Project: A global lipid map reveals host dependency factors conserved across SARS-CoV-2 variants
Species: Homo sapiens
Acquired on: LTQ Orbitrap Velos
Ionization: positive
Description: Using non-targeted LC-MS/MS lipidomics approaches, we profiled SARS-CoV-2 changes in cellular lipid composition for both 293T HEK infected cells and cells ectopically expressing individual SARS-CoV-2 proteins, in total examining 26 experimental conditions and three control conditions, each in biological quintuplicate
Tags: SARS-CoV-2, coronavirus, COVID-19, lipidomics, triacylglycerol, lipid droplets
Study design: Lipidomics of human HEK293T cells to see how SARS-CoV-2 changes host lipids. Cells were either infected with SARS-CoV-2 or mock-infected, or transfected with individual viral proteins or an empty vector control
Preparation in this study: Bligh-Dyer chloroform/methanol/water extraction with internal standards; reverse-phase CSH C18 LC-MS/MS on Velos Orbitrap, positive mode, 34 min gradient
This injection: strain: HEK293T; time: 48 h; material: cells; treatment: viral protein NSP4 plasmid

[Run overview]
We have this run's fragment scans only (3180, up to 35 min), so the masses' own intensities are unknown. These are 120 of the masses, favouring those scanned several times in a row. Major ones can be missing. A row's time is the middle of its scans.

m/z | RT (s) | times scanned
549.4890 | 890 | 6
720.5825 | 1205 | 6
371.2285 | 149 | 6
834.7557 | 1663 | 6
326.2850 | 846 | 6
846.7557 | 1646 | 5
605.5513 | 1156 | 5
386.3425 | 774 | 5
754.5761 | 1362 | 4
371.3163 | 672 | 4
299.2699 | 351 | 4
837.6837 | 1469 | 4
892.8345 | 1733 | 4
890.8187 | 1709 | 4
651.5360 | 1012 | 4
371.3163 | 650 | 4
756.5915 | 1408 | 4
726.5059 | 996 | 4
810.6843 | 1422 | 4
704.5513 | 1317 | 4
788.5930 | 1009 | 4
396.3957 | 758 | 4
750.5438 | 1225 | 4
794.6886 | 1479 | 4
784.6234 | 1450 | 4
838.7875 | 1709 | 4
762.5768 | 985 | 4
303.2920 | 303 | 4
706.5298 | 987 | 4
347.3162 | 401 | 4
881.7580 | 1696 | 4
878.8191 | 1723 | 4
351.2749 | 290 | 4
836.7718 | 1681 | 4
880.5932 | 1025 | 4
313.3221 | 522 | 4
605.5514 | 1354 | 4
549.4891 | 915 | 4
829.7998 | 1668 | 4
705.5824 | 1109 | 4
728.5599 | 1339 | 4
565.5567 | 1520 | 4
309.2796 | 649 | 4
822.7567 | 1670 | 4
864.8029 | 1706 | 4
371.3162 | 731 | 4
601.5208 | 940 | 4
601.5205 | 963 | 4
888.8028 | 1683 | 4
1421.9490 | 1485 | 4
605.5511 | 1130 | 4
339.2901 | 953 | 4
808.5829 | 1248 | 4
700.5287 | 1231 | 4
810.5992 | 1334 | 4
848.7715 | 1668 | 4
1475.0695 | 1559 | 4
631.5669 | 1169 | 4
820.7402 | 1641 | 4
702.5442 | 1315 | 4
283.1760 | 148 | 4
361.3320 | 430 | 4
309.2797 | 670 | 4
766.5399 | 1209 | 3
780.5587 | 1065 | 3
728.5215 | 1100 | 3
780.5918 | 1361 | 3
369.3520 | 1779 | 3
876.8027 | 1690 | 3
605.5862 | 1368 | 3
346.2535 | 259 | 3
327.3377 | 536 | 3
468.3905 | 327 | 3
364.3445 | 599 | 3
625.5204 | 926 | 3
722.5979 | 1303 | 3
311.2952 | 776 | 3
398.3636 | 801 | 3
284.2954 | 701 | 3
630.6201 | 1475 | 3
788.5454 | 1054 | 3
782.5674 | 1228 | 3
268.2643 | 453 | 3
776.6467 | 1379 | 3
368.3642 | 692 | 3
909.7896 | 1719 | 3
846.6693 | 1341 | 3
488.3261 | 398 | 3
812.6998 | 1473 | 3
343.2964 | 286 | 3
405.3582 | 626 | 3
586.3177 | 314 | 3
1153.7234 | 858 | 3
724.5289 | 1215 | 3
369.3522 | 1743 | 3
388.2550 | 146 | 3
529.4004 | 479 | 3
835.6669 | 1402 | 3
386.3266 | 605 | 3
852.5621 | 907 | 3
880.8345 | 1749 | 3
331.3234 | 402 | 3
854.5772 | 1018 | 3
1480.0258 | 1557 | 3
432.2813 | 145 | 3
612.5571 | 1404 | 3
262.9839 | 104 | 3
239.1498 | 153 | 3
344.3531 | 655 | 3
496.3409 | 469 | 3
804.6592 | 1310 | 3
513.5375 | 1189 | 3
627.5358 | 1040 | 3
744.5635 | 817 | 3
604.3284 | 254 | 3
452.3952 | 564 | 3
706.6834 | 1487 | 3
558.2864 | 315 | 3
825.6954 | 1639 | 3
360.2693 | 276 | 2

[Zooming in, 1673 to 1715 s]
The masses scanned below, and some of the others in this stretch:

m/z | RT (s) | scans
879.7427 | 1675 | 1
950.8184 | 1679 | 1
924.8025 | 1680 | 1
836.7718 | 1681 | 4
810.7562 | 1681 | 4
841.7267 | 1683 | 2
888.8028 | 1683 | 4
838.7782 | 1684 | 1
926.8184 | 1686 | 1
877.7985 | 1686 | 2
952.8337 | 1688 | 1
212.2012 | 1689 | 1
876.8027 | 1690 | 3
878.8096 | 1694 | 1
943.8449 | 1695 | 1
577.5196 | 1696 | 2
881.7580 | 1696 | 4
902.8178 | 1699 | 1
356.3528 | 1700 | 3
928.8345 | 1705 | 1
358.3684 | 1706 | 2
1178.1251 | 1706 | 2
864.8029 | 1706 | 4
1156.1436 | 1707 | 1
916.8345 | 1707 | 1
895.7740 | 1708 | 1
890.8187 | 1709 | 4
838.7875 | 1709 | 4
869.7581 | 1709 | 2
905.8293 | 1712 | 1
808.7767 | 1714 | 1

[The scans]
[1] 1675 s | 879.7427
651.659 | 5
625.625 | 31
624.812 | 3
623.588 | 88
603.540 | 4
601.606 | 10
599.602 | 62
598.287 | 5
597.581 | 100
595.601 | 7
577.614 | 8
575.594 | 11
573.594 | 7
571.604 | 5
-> Ion formula C55H100NaO6+; adduct and structure open. This scan alone may not settle the call.

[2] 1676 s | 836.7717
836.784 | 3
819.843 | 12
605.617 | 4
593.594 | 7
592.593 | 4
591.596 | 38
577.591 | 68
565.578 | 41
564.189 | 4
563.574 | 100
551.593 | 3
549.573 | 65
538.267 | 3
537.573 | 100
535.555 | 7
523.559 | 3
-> Tentative composition C52H102NO6+. This scan alone may not settle the call.

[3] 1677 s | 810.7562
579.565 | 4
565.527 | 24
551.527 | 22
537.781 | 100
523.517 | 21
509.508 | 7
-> Tentative composition C50H100NO6+. Much of the strong signal is not assigned to this ion.

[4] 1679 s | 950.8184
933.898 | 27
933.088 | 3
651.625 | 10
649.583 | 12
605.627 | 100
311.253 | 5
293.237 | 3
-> Tentative composition C61H108NO6+.

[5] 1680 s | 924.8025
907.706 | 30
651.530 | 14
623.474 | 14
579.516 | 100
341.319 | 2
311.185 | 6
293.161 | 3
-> Tentative composition C59H106NO6+.
Assigned peaks: m/z 579.516 C40H67O2+

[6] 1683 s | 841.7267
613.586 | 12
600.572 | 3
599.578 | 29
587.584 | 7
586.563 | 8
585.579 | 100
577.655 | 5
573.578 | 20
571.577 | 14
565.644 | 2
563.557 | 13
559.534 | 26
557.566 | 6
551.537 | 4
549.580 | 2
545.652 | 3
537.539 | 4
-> Ion formula C52H98NaO6+; adduct and structure open. This scan alone may not settle the call.

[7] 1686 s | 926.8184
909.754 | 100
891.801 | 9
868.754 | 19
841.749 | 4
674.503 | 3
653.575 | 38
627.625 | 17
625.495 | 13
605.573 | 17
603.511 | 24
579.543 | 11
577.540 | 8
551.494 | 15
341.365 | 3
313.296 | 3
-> Tentative composition C59H108NO6+. Much of the strong signal is not assigned to this ion.

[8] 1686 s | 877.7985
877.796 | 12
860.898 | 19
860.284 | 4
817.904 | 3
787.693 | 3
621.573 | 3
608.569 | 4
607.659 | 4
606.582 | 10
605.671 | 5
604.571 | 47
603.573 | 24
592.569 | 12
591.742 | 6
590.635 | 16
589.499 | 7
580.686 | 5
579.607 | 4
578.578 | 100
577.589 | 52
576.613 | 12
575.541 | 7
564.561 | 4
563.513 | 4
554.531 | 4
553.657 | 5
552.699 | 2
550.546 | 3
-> Tentative composition C54H105N2O6+. This ion alone may not settle the call.

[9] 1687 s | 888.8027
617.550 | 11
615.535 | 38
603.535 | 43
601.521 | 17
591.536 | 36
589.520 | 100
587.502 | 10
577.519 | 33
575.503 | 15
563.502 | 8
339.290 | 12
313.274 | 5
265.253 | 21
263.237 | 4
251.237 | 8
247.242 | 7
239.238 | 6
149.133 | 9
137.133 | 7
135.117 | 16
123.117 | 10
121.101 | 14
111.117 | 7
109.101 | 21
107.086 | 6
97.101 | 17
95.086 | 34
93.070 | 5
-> [M+NH4]+ of TG 53:3, C56H102O6 (rule-based lipid annotation).
Assigned peaks: m/z 93.070 C7H9+; m/z 95.086 C7H11+; m/z 97.101 C7H13+; m/z 107.086 C8H11+; m/z 109.101 C8H13+; m/z 111.117 C8H15+; m/z 121.101 C9H13+; m/z 123.117 C9H15+; m/z 135.117 C10H15+; m/z 137.133 C10H17+; m/z 149.133 C11H17+; m/z 239.238 C16H31O+; m/z 247.242 C18H31+; m/z 251.237 C17H31O+; m/z 263.237 C18H31O+; m/z 265.253 C18H33O+; m/z 313.274 C19H37O3+; m/z 339.290 C21H39O3+; m/z 575.503 C37H67O4+; m/z 577.519 C37H69O4+; m/z 589.520 C38H69O4+; m/z 591.536 C38H71O4+; m/z 601.521 C39H69O4+; m/z 603.535 C39H71O4+; m/z 615.535 C40H71O4+; m/z 617.550 C40H73O4+

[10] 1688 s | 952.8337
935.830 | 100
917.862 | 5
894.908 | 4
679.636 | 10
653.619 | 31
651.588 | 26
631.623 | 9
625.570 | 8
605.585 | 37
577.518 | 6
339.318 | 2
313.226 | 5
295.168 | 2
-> Ion formula C61H110NO6+; adduct and structure open. This scan alone may not settle the call.

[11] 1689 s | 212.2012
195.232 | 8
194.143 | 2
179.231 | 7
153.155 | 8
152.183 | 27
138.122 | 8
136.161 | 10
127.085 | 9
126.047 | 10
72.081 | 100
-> Tentative composition C13H26NO+. Confidence 0.88.
Assigned peaks: m/z 72.081 C4H10N+

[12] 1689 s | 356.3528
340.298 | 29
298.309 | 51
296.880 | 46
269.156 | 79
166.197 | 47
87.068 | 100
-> Ion formula C22H46NO2+; adduct and structure open.

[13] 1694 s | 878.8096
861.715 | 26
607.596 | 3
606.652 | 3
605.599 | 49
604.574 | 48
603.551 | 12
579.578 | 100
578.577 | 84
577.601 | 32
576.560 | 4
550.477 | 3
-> Ion formula C55H106NO6+; adduct and structure open. The selected precursor is its M+2 isotope peak.

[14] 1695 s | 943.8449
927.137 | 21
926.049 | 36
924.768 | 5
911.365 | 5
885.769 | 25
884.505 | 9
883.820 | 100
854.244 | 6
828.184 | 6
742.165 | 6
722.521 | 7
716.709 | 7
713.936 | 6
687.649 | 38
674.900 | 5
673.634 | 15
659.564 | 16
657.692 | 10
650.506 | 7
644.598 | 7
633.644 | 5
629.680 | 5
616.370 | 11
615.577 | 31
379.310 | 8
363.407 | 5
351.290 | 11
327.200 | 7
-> Tentative composition C59H111N2O6+. This ion alone may not settle the call.

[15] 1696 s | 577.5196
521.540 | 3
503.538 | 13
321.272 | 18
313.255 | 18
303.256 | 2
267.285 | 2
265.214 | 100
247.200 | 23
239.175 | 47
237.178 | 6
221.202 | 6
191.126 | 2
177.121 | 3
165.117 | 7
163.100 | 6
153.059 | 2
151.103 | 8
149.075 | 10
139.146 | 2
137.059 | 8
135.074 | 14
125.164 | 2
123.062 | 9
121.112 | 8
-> Tentative composition C37H69O4+. This scan alone may not settle the call. Much of the strong signal is not assigned to this ion.

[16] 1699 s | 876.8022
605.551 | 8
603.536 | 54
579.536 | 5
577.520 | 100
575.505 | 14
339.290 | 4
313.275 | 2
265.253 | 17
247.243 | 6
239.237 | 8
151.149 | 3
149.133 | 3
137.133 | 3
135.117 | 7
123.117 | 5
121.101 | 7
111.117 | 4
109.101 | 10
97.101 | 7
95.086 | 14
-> Lipid: TG 52:2 (C55H102O6, [M+NH4]+).
Assigned peaks: m/z 95.086 C7H11+; m/z 97.101 C7H13+; m/z 109.101 C8H13+; m/z 121.101 C9H13+; m/z 123.117 C9H15+; m/z 135.117 C10H15+; m/z 239.237 C16H31O+; m/z 247.243 C18H31+; m/z 265.253 C18H33O+; m/z 575.505 C37H67O4+; m/z 577.520 C37H69O4+; m/z 579.536 C37H71O4+; m/z 603.536 C39H71O4+; m/z 605.551 C39H73O4+

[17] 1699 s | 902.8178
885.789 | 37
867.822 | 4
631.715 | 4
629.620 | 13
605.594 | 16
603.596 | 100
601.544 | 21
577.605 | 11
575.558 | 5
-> Ion formula C57H108NO6+; adduct and structure open. Confidence 1.00.
Assigned peaks: m/z 601.544 C39H71NO3+•

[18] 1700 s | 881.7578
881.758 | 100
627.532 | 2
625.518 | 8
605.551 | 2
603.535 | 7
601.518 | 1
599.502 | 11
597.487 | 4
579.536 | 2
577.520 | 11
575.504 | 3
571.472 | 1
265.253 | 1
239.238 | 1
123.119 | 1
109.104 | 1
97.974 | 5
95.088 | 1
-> Likely formula C55H102O6 ([M+Na]+, ion C55H102NaO6+). Confidence 0.92. Class: Glycerolipids.
Assigned peaks: m/z 239.238 C16H31O+; m/z 265.253 C18H33O+; m/z 575.504 C37H67O4+; m/z 579.536 C37H71O4+; m/z 597.487 C37H66NaO4+; m/z 599.502 C37H68NaO4+; m/z 601.518 C37H70NaO4+; m/z 625.518 C39H70NaO4+; m/z 627.532 C39H72NaO4+; m/z 881.758 precursor

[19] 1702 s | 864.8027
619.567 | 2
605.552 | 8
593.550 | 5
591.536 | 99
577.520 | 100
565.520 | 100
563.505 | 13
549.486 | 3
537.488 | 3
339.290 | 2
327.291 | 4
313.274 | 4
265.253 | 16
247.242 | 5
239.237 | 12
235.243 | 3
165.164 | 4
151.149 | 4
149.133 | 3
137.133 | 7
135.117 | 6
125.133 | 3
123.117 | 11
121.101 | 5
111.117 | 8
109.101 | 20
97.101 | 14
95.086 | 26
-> [M+NH4]+ of TG 51:1, C54H102O6 (rule-based lipid annotation).
Assigned peaks: m/z 95.086 C7H11+; m/z 97.101 C7H13+; m/z 109.101 C8H13+; m/z 111.117 C8H15+; m/z 121.101 C9H13+; m/z 123.117 C9H15+; m/z 135.117 C10H15+; m/z 137.133 C10H17+; m/z 151.149 C11H19+; m/z 239.237 C16H31O+; m/z 247.242 C18H31+; m/z 265.253 C18H33O+; m/z 327.291 C20H39O3+; m/z 563.505 C36H67O4+; m/z 565.520 C36H69O4+; m/z 577.520 C37H69O4+; m/z 591.536 C38H71O4+; m/z 593.550 C38H73O4+; m/z 605.552 C39H73O4+

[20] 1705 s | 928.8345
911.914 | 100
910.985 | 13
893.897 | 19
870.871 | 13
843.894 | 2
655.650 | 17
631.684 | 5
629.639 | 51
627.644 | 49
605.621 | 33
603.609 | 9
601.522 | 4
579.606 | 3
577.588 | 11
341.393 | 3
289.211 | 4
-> Tentative composition C59H110NO6+.

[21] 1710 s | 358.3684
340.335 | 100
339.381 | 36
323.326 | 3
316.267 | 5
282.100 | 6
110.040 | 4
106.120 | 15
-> Ion formula C22H48NO2+; adduct and structure open. Confidence 0.97.

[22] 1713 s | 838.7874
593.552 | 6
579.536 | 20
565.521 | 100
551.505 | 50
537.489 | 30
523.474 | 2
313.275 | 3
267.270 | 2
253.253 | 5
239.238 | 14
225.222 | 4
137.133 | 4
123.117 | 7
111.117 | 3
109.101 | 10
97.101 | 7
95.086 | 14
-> triacylglycerol; TG 49:0; C52H100O6; [M+NH4]+.
Assigned peaks: m/z 95.086 C7H11+; m/z 97.101 C7H13+; m/z 109.101 C8H13+; m/z 123.117 C9H15+; m/z 137.133 C10H17+; m/z 239.238 C16H31O+; m/z 253.253 C17H33O+; m/z 537.489 C34H65O4+; m/z 551.505 C35H67O4+; m/z 565.521 C36H69O4+; m/z 579.536 C37H71O4+; m/z 593.552 C38H73O4+

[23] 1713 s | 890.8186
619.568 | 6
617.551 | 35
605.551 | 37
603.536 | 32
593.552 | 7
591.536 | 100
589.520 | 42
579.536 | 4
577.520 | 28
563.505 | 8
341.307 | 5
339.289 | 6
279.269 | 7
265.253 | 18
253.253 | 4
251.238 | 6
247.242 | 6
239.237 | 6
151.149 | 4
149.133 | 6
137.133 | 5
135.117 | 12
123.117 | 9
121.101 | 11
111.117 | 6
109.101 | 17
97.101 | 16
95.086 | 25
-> Lipid: TG 53:2 (C56H104O6, [M+NH4]+).
Assigned peaks: m/z 95.086 C7H11+; m/z 97.101 C7H13+; m/z 109.101 C8H13+; m/z 111.117 C8H15+; m/z 121.101 C9H13+; m/z 123.117 C9H15+; m/z 135.117 C10H15+; m/z 137.133 C10H17+; m/z 149.133 C11H17+; m/z 151.149 C11H19+; m/z 239.237 C16H31O+; m/z 247.242 C18H31+; m/z 251.238 C17H31O+; m/z 265.253 C18H33O+; m/z 279.269 C19H35O+; m/z 339.289 C21H39O3+; m/z 341.307 C21H41O3+; m/z 563.505 C36H67O4+; m/z 577.520 C37H69O4+; m/z 579.536 C37H71O4+; m/z 589.520 C38H69O4+; m/z 591.536 C38H71O4+; m/z 593.552 C38H73O4+; m/z 603.536 C39H71O4+; m/z 605.551 C39H73O4+; m/z 617.551 C40H73O4+; m/z 619.568 C40H75O4+

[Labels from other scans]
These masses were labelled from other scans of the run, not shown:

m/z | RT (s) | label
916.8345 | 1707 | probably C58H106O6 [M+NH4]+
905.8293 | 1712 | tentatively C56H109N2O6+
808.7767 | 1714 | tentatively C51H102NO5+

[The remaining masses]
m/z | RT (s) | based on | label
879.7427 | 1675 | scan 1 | probably C55H100NaO6+
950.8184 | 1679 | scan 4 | tentatively C61H108NO6+
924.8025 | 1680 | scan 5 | tentatively C59H106NO6+
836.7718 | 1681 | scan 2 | tentatively C52H102NO6+
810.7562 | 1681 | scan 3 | tentatively C50H100NO6+ (the spectrum may be mixed)
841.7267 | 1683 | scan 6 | probably C52H98NaO6+
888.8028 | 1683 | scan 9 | TG 53:3, C56H102O6 [M+NH4]+
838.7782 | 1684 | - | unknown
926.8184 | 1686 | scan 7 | tentatively C59H108NO6+ (the spectrum may be mixed)
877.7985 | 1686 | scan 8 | tentatively C54H105N2O6+
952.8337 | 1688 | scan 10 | probably C61H110NO6+
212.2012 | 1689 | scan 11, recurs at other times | tentatively C13H26NO+ (perhaps background, or a peak's tail)
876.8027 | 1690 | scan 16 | TG 52:2, C55H102O6 [M+NH4]+
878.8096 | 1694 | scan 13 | perhaps an isotope peak of C55H106NO6+
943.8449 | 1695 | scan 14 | tentatively C59H111N2O6+
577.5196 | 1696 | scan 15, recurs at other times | tentatively C37H69O4+ (the spectrum may be mixed) (perhaps background, or a peak's tail)
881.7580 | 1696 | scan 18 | probably C55H102O6 [M+Na]+
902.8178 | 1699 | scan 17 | C57H108NO6+
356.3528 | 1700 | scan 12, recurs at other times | probably C22H46NO2+ (perhaps background, or a peak's tail)
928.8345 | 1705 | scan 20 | tentatively C59H110NO6+
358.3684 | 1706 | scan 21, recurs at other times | C22H48NO2+ (perhaps background, or a peak's tail)
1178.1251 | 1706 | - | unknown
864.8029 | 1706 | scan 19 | TG 51:1, C54H102O6 [M+NH4]+
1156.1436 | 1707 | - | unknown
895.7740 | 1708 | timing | probably [M+Na]+ of the molecule that gives 890.8187 (TG 53:2)
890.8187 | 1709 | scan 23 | TG 53:2, C56H104O6 [M+NH4]+
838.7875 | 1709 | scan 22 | TG 49:0, C52H100O6 [M+NH4]+
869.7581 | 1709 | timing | probably [M+Na]+ of the molecule that gives 864.8029 (TG 51:1)

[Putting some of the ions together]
- At 1706 s, 2 masses probably come from one molecule, TG 51:1 (C54H102O6): 864.8029 [M+NH4]+ and 869.7581 [M+Na]+.
- At 1709 s, 2 masses probably come from one molecule, TG 53:2 (C56H104O6): 890.8187 [M+NH4]+ and 895.7740 [M+Na]+.